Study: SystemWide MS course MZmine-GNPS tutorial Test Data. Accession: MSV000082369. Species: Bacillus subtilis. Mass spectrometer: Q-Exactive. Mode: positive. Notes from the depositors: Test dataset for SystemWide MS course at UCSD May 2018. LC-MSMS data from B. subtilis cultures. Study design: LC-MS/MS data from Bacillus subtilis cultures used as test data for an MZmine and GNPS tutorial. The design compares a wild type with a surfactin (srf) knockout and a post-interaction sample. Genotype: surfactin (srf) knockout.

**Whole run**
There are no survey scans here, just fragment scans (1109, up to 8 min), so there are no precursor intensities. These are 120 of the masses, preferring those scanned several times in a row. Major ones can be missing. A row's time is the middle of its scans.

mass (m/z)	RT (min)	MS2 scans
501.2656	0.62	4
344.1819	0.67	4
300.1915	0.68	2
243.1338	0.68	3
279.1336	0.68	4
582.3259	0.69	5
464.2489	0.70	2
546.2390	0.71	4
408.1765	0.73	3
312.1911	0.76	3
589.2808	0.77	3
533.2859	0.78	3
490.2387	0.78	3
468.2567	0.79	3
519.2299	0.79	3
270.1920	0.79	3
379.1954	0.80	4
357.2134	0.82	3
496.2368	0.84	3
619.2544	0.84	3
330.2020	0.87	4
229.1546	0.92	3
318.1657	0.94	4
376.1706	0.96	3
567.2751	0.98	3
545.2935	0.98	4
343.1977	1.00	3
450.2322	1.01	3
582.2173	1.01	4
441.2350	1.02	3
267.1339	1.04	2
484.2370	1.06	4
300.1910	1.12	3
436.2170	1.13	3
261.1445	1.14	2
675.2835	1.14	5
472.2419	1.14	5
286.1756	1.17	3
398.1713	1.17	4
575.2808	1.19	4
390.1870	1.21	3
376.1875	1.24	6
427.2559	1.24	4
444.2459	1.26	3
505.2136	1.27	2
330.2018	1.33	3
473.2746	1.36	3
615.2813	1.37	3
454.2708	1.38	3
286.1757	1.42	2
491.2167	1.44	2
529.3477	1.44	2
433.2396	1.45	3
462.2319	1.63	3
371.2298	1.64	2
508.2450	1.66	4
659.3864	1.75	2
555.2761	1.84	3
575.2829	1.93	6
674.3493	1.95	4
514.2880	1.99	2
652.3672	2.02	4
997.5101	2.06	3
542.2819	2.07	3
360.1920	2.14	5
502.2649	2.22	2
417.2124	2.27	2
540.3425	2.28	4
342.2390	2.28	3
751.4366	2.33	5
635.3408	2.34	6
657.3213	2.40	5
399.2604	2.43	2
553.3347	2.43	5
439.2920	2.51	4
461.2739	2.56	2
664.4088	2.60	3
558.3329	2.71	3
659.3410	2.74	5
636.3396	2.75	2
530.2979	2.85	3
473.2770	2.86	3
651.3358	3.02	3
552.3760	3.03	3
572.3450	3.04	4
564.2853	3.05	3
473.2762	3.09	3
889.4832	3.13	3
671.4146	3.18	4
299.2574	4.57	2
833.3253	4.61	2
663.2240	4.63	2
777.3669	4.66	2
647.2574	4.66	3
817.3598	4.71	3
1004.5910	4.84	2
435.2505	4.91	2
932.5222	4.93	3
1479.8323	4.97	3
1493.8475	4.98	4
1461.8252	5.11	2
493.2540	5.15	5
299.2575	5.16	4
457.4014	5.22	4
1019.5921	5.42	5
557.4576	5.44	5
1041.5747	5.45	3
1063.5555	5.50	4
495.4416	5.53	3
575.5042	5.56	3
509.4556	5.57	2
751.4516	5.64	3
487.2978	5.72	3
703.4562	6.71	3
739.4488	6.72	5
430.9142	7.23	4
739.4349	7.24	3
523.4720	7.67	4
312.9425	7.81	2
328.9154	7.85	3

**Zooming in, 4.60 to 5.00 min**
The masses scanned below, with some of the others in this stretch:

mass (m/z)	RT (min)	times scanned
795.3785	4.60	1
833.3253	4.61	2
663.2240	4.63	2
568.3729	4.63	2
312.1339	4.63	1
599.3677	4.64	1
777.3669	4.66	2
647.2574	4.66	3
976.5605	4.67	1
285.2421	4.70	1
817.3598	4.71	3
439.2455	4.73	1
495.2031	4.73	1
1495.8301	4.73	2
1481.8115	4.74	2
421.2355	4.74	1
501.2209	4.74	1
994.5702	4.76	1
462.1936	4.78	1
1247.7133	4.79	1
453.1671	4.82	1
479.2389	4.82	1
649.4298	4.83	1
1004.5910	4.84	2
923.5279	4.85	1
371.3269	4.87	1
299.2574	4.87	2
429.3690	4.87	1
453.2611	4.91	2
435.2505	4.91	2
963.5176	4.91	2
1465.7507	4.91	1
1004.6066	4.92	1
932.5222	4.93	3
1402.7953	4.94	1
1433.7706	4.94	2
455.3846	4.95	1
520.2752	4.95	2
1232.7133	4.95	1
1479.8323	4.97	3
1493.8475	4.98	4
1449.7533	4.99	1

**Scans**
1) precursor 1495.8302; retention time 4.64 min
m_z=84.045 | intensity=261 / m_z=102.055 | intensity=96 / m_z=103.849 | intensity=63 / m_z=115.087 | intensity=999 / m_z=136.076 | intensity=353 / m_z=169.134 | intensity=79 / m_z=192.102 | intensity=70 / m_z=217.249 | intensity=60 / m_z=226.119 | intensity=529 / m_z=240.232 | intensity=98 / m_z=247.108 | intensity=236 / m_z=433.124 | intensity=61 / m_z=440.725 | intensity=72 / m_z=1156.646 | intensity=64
Fragments with one fitting formula: 169.134 C9H17N2O+, 136.076 C8H10NO+, 115.087 C5H11N2O+, 102.055 C4H8NO2+, 84.045 C4H6NO+.

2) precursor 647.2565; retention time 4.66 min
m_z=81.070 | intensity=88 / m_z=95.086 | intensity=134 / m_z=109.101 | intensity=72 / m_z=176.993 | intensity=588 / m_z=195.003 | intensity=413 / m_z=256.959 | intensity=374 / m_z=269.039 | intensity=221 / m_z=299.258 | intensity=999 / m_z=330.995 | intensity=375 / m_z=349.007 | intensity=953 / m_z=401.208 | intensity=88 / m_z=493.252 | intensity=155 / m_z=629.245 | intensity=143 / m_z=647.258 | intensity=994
C24H50NaO14P2+; most likely C24H50O14P2 as [M+Na]+. No structure assigned. Estimated probability 0.78.
Structure candidates for C24H50O14P2 [M+Na]+, most likely first: CCC(C)CCCCCCCCCCC(=O)OCC(O)COP(=O)(O)OCC(O)COP(=O)(O)OCC(O)CO (in silico), p=0.07; CCCCCCCCCCCCCCC(=O)OCC(O)COP(=O)(O)OCC(O)COP(=O)(O)OCC(O)CO (in silico), p=0.03; something else, p=0.90
Assigned peaks: 81.070: C6H9+; 95.086: C7H11+; 109.101: C8H13+; 176.993: C3H7NaO5P+; 195.003: C3H9NaO6P+; 256.959: C3H8NaO8P2+; 299.258: C18H35O3+; 401.208: C18H35NaO6P+; 493.252: C21H43NaO9P+; 629.245: C24H48NaO13P2+; 647.258: C24H50NaO14P2+ precursor

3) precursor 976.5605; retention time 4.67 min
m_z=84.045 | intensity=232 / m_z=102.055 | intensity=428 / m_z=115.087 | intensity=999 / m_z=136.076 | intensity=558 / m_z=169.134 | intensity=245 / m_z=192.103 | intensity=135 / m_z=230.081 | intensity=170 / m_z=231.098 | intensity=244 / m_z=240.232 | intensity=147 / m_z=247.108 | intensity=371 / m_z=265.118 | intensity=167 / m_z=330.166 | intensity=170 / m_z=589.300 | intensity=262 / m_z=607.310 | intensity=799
Fragments with one fitting formula: 169.134 C9H17N2O+, 136.076 C8H10NO+, 115.087 C5H11N2O+, 102.055 C4H8NO2+, 84.045 C4H6NO+.

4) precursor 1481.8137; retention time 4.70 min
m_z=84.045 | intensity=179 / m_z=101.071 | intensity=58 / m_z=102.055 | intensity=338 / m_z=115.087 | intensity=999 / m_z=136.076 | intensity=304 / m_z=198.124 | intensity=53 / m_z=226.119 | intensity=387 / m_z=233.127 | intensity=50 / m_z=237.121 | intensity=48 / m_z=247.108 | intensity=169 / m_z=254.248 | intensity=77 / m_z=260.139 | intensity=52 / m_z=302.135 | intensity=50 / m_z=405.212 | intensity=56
Composition C72H113N12O21+; not identified further. This ion alone may not settle the call. Estimated probability 0.90.
Assigned peaks: 84.045: C4H6NO+; 101.071: C4H9N2O+; 102.055: C4H8NO2+; 115.087: C5H11N2O+; 136.076: C8H10NO+; 198.124: C9H16N3O2+; 226.119: C10H16N3O3+; 237.121: C8H13N8O+; 247.108: C13H15N2O3+; 254.248: C16H32NO+; 260.139: C14H18N3O2+

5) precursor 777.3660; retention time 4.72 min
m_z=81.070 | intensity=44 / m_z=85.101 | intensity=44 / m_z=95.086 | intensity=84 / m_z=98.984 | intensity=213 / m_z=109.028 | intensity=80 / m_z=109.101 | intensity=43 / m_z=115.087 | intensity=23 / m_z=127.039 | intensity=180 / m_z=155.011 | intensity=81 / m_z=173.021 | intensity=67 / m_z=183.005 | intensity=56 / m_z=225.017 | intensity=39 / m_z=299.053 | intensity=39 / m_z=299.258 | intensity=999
Fragments with one fitting formula: 127.039 C6H7O3+, 95.086 C7H11+.

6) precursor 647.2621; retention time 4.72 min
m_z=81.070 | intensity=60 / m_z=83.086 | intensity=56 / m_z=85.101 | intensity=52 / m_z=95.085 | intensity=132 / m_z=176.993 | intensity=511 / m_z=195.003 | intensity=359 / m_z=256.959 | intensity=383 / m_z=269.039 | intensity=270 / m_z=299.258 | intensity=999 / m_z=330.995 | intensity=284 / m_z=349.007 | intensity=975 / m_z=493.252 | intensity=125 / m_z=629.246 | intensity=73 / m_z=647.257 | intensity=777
C24H50NaO14P2+; most likely C24H50O14P2 as [M+Na]+. No structure assigned. Estimated probability 0.78.
Structure candidates for C24H50O14P2 [M+Na]+, most likely first: CCC(C)CCCCCCCCCCC(=O)OCC(O)COP(=O)(O)OCC(O)COP(=O)(O)OCC(O)CO (in silico), p=0.14; CCCCCCCCCCCCCCC(=O)OCC(O)COP(=O)(O)OCC(O)COP(=O)(O)OCC(O)CO (in silico), p=0.04; something else, p=0.82
Assigned peaks: 81.070: C6H9+; 83.086: C6H11+; 85.101: C6H13+; 95.085: C7H11+; 176.993: C3H7NaO5P+; 195.003: C3H9NaO6P+; 256.959: C3H8NaO8P2+; 299.258: C18H35O3+; 629.246: C24H48NaO13P2+; 647.257: C24H50NaO14P2+ precursor

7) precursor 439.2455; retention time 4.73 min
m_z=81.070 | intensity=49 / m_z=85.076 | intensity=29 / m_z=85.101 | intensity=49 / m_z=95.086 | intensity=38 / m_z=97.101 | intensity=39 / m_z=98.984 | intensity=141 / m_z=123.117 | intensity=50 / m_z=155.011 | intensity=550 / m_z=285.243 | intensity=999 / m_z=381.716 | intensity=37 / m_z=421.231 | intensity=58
Composition C20H40O8P+; not identified further. Estimated probability 0.97. Class: Glycerophospholipids.
Assigned peaks: 81.070: C6H9+; 85.101: C6H13+; 98.984: H4O4P+; 123.117: C9H15+; 155.011: C3H8O5P+; 285.243: C17H33O3+

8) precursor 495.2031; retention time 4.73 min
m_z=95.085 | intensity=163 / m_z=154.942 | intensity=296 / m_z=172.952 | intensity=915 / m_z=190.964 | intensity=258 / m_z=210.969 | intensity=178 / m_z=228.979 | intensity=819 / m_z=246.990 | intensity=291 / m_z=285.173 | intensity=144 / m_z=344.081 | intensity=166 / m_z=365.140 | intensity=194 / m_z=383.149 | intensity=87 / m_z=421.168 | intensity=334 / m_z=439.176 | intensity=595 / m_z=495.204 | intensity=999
Fragments with one fitting formula: 95.085 C7H11+.

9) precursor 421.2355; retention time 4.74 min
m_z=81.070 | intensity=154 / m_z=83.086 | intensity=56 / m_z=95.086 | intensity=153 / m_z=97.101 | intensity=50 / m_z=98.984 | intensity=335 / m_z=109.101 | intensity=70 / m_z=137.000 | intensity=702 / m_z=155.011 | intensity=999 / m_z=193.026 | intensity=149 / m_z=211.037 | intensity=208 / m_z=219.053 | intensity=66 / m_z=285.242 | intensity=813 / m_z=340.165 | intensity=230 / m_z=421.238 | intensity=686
Ranked ion formulas (unconfirmed): C20H38O7P+, score 0.55. Top candidate: [M+H]+ of C20H37O7P. Under C20H38O7P+: fragments: 285.242 C17H33O3+, 211.037 C6H12O6P+, 193.026 C6H10O5P+, 155.011 C3H8O5P+, 137.000 C3H6O4P+, 109.101 C8H13+, 98.984 H4O4P+, 97.101 C7H13+, 95.086 C7H11+, 83.086 C6H11+, 81.070 C6H9+.

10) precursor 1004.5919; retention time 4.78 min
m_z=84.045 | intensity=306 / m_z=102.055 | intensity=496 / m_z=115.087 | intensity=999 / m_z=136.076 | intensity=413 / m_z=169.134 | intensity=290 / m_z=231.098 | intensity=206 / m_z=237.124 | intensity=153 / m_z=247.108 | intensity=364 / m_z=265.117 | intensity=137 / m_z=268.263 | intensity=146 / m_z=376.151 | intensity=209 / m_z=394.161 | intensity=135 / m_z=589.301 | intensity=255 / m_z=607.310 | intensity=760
Fragments with one fitting formula: 136.076 C8H10NO+, 115.087 C5H11N2O+, 102.055 C4H8NO2+, 84.045 C4H6NO+.

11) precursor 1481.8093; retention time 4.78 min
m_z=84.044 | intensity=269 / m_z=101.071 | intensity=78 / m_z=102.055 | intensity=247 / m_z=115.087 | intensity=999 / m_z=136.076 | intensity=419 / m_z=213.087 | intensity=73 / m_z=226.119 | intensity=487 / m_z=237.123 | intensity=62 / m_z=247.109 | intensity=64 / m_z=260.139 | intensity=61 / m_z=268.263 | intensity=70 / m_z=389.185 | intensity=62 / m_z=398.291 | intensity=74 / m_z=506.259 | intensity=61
Tentative composition C72H113N12O21+. This ion alone may not settle the call. Estimated probability 0.90.
Assigned peaks: 84.044: C4H6NO+; 101.071: C4H9N2O+; 102.055: C4H8NO2+; 115.087: C5H11N2O+; 136.076: C8H10NO+; 226.119: C10H16N3O3+; 237.123: C12H17N2O3+; 247.109: C13H15N2O3+; 260.139: C14H18N3O2+; 268.263: C17H34NO+

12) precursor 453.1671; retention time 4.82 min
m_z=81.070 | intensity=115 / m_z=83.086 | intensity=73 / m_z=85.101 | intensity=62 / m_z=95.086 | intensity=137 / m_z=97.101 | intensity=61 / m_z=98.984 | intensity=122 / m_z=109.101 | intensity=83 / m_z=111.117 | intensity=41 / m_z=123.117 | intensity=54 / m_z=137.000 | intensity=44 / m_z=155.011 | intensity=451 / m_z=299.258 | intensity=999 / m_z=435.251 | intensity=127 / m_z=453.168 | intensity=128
Fragments with one fitting formula: 123.117 C9H15+, 109.101 C8H13+, 97.101 C7H13+, 95.086 C7H11+, 85.101 C6H13+, 83.086 C6H11+, 81.070 C6H9+.

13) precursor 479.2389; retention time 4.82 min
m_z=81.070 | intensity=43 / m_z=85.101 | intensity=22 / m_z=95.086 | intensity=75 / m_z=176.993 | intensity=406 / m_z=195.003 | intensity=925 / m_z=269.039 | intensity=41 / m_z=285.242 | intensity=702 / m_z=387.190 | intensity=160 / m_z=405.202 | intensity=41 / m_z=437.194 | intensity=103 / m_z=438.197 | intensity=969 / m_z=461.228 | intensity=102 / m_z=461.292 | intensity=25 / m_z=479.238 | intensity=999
Probably LPG 14:0, C20H41O9P, as [M+Na]+. Estimated probability 0.87.
Assigned peaks: 81.070: C6H9+; 95.086: C7H11+; 176.993: C3H7NaO5P+; 195.003: C3H9NaO6P+; 269.039: C6H15NaO8P+; 285.242: C17H33O3+; 387.190: C17H33NaO6P+; 405.202: C17H35NaO7P+; 437.194: C17H35NaO9P+; 461.228: C20H39NaO8P+; 479.238: C20H41NaO9P+ precursor

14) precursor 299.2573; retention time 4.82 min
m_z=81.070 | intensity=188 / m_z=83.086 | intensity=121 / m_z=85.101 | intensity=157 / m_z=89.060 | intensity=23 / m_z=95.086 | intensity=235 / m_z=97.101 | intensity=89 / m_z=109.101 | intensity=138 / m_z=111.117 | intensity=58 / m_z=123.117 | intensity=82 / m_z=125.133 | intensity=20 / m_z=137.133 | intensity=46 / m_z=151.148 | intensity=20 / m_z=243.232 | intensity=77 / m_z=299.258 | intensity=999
Tentatively the lipid MG 15:0 (C18H36O4, [M+H-H2O]+). Estimated probability 0.63.
Assigned peaks: 81.070: C6H9+; 83.086: C6H11+; 85.101: C6H13+; 95.086: C7H11+; 97.101: C7H13+; 109.101: C8H13+; 111.117: C8H15+; 123.117: C9H15+; 125.133: C9H17+; 137.133: C10H17+; 151.148: C11H19+; 243.232: C15H31O2+; 299.258: C18H35O3+ precursor

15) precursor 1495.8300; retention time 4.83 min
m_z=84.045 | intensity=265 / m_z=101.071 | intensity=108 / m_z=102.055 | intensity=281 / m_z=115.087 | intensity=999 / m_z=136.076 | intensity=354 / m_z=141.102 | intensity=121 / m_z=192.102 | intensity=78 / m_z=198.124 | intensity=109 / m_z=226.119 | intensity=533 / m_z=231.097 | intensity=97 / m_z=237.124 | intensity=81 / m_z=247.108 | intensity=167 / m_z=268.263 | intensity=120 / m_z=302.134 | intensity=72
Tentative composition C73H115N12O21+. This ion alone may not settle the call. Estimated probability 0.52.
Assigned peaks: 84.045: C4H6NO+; 101.071: C4H9N2O+; 102.055: C4H8NO2+; 115.087: C5H11N2O+; 136.076: C8H10NO+; 141.102: C7H13N2O+; 192.102: C11H14NO2+; 198.124: C9H16N3O2+; 226.119: C10H16N3O3+; 231.097: C9H15N2O5+; 237.124: C12H17N2O3+; 247.108: C13H15N2O3+; 268.263: C17H34NO+; 302.134: C12H20N3O6+

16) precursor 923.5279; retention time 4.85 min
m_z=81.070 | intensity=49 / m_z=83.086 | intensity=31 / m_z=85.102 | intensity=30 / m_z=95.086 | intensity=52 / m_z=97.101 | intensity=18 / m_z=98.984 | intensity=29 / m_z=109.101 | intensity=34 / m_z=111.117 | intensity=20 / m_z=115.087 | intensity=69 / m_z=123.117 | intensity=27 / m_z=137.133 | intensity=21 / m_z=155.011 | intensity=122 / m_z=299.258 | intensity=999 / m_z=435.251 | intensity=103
Fragments with one fitting formula: 115.087 C5H11N2O+, 95.086 C7H11+.

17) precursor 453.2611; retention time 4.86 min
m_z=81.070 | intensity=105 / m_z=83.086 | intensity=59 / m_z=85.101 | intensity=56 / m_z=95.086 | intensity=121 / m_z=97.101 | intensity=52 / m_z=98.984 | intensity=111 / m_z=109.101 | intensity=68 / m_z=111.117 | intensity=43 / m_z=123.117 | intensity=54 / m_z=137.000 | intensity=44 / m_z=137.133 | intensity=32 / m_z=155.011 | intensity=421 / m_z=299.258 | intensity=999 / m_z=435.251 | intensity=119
Tentative composition C21H42O8P+. Estimated probability 0.70. Class: Glycerophospholipids.
Assigned peaks: 81.070: C6H9+; 83.086: C6H11+; 85.101: C6H13+; 95.086: C7H11+; 97.101: C7H13+; 98.984: H4O4P+; 109.101: C8H13+; 111.117: C8H15+; 123.117: C9H15+; 137.000: C3H6O4P+; 155.011: C3H8O5P+; 299.258: C18H35O3+; 435.251: C21H40O7P+

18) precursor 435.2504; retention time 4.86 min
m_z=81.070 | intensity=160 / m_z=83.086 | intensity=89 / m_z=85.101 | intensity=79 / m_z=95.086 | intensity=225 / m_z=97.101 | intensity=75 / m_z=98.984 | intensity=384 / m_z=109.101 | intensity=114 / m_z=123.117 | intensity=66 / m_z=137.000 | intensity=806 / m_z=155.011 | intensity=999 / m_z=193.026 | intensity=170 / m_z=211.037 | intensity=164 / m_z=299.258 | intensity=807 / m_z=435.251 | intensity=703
Tentatively the lipid LPG 15:0 (C21H43O9P, [M+H-2H2O]+). Estimated probability 0.62.
Assigned peaks: 81.070: C6H9+; 83.086: C6H11+; 85.101: C6H13+; 95.086: C7H11+; 97.101: C7H13+; 98.984: H4O4P+; 109.101: C8H13+; 123.117: C9H15+; 137.000: C3H6O4P+; 155.011: C3H8O5P+; 193.026: C6H10O5P+; 211.037: C6H12O6P+; 299.258: C18H35O3+; 435.251: C21H40O7P+ precursor

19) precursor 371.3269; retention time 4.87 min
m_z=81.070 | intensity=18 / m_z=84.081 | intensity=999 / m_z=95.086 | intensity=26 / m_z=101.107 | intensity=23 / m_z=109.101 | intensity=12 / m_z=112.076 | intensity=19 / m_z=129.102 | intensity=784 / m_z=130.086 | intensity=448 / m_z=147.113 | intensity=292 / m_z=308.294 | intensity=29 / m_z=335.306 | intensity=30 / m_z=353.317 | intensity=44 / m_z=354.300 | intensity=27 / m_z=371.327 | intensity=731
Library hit: C(=O)(O)C(CCCCN)NC(=O)CCCCCCCCCCCCCC; C21H42N2O3; [M+H]+. The spectrum does not place double bonds or branches.
Assigned peaks: 81.070: C6H9+; 84.081: C5H10N+; 95.086: C7H11+; 101.107: C5H13N2+; 109.101: C8H13+; 112.076: C6H10NO+; 129.102: C6H13N2O+; 130.086: C6H12NO2+; 147.113: C6H15N2O2+; 308.294: C20H38NO+; 335.306: C21H39N2O+; 353.317: C21H41N2O2+; 354.300: C21H40NO3+; 371.327: C21H43N2O3+ precursor

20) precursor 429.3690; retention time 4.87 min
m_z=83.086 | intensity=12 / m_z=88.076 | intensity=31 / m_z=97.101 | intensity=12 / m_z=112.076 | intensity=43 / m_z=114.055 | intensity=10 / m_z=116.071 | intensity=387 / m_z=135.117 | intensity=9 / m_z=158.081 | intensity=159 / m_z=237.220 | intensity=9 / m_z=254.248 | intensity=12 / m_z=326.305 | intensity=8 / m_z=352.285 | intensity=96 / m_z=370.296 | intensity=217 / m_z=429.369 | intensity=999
Tentative composition C24H49N2O4+. Estimated probability 0.69. Class: Carboxylic acids and derivatives.
Assigned peaks: 88.076: C4H10NO+; 112.076: C6H10NO+; 116.071: C5H10NO2+; 158.081: C7H12NO3+; 352.285: C21H38NO3+; 370.296: C21H40NO4+; 429.369: C24H49N2O4+ precursor

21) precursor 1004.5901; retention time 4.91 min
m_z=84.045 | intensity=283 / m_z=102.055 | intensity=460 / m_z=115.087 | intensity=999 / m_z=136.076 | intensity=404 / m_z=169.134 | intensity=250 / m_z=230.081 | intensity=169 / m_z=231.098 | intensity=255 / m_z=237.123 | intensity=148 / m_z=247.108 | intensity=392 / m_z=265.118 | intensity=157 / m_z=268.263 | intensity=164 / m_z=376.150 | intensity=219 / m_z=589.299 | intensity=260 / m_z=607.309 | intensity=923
Fragments with one fitting formula: 115.087 C5H11N2O+, 102.055 C4H8NO2+, 84.045 C4H6NO+.

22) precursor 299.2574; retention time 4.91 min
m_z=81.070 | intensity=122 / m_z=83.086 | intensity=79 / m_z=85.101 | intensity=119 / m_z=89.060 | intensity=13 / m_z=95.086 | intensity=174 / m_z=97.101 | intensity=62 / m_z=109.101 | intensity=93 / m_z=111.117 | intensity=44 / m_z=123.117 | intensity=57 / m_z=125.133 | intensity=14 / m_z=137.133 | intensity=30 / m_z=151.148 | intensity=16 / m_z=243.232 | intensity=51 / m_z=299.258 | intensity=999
Tentatively the lipid MG 15:0 (C18H36O4, [M+H-H2O]+). Estimated probability 0.63.
Assigned peaks: 81.070: C6H9+; 83.086: C6H11+; 85.101: C6H13+; 95.086: C7H11+; 97.101: C7H13+; 109.101: C8H13+; 111.117: C8H15+; 123.117: C9H15+; 125.133: C9H17+; 137.133: C10H17+; 151.148: C11H19+; 243.232: C15H31O2+; 299.258: C18H35O3+ precursor

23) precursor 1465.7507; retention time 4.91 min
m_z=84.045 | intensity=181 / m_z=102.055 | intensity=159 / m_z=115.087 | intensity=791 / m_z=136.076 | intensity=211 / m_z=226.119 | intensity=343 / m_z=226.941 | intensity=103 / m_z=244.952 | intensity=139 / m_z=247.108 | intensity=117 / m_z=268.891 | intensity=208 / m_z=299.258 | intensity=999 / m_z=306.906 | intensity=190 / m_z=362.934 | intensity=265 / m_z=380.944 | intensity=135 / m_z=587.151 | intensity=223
Fragments with one fitting formula: 136.076 C8H10NO+, 115.087 C5H11N2O+, 102.055 C4H8NO2+, 84.045 C4H6NO+.

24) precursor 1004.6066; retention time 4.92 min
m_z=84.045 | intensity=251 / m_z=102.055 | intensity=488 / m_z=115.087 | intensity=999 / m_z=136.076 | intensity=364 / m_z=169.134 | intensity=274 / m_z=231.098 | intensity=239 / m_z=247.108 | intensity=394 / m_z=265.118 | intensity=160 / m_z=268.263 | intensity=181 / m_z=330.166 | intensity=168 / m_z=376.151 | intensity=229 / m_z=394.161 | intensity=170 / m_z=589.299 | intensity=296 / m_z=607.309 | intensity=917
Fragments with one fitting formula: 115.087 C5H11N2O+, 102.055 C4H8NO2+, 84.045 C4H6NO+.

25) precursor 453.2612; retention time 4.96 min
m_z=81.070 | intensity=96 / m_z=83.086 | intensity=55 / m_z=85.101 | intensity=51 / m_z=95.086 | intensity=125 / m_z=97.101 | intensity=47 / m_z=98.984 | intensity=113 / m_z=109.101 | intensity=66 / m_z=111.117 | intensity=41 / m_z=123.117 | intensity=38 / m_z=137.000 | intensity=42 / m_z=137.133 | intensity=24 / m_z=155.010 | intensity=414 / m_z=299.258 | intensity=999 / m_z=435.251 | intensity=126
Comes out with scan 18, and the two masses fit one molecule, C21H43O9P, as [M+H-2H2O]+ there and [M+H-H2O]+ here. The ion is then C21H42O8P+.
Assigned peaks: 81.070: C6H9+; 83.086: C6H11+; 85.101: C6H13+; 95.086: C7H11+; 97.101: C7H13+; 98.984: H4O4P+; 109.101: C8H13+; 111.117: C8H15+; 137.000: C3H6O4P+; 155.010: C3H8O5P+; 299.258: C18H35O3+; 435.251: C21H40O7P+

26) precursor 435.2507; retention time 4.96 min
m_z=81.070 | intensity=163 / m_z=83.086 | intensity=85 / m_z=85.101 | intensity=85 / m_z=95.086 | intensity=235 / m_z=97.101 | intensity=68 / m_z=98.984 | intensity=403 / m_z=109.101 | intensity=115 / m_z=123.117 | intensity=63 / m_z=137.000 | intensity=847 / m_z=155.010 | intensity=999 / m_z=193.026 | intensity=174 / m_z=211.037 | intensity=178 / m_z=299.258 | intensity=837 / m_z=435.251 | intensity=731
Tentatively the lipid LPG 15:0 (C21H43O9P, [M+H-2H2O]+). Estimated probability 0.62.
Assigned peaks: 81.070: C6H9+; 83.086: C6H11+; 85.101: C6H13+; 95.086: C7H11+; 97.101: C7H13+; 98.984: H4O4P+; 109.101: C8H13+; 123.117: C9H15+; 137.000: C3H6O4P+; 155.010: C3H8O5P+; 193.026: C6H10O5P+; 211.037: C6H12O6P+; 299.258: C18H35O3+; 435.251: C21H40O7P+ precursor

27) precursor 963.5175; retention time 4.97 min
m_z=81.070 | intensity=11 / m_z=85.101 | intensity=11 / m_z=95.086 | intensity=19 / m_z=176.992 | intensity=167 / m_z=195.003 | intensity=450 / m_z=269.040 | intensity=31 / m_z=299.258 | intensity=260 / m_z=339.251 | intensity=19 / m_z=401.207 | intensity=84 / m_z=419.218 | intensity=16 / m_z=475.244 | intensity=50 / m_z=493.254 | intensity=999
Elutes with scan 18, and the two masses fit one molecule, C21H43O9P, as [M+H-2H2O]+ there and [2M+Na]+ here. The ion is then C42H86NaO18P2+.
Assigned peaks: 176.992: C3H7NaO5P+; 195.003: C3H9NaO6P+; 299.258: C18H35O3+

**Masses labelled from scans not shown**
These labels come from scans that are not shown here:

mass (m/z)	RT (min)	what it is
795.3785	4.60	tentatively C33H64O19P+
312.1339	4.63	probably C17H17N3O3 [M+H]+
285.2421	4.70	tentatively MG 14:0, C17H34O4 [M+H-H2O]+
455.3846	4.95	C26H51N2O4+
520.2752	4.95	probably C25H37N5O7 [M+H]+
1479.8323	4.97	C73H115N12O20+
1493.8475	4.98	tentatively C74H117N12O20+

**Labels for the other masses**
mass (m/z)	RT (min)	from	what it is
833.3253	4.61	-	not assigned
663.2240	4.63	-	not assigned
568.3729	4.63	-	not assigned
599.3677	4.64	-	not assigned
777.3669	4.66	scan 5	not assigned
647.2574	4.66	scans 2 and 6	probably C24H50O14P2 [M+Na]+
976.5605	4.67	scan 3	not assigned
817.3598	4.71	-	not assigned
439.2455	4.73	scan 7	C20H40O8P+
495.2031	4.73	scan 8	not assigned
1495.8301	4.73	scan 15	tentatively C73H115N12O21+
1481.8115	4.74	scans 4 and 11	probably C72H113N12O21+
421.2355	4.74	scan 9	not assigned
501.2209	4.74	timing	probably [M+2Na-H]+ of the molecule that gives 479.2389 (likely LPG 14:0)
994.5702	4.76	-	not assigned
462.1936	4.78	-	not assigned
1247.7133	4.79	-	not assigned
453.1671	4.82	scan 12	not assigned
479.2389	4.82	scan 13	likely LPG 14:0, C20H41O9P [M+Na]+
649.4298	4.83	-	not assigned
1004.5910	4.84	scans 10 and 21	not assigned
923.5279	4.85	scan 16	not assigned
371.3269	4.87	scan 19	putatively CCCCCCCCCCCCCCC(=O)NC(CCCCN)C(=O)O or an isomer, C21H42N2O3 [M+H]+
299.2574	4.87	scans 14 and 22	tentatively MG 15:0, C18H36O4 [M+H-H2O]+
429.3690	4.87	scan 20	tentatively C24H49N2O4+
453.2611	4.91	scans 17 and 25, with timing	probably [M+H-H2O]+ of the molecule that gives 435.2505 (tentatively LPG 15:0)
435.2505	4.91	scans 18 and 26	tentatively LPG 15:0, C21H43O9P [M+H-2H2O]+
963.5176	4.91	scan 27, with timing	probably [2M+Na]+ of the molecule that gives 435.2505 (tentatively LPG 15:0)
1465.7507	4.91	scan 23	not assigned
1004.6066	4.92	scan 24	not assigned
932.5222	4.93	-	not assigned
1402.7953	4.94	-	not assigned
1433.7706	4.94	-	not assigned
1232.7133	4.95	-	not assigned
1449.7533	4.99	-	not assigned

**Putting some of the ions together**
- At 4.82 min, 2 masses probably come from one molecule, likely LPG 14:0 (C20H41O9P): 479.2389 [M+Na]+ and 501.2209 [M+2Na-H]+.
- At 4.91 min, 3 masses probably come from one molecule, tentatively LPG 15:0 (C21H43O9P): 435.2505 [M+H-2H2O]+, 453.2611 [M+H-H2O]+ and 963.5176 [2M+Na]+.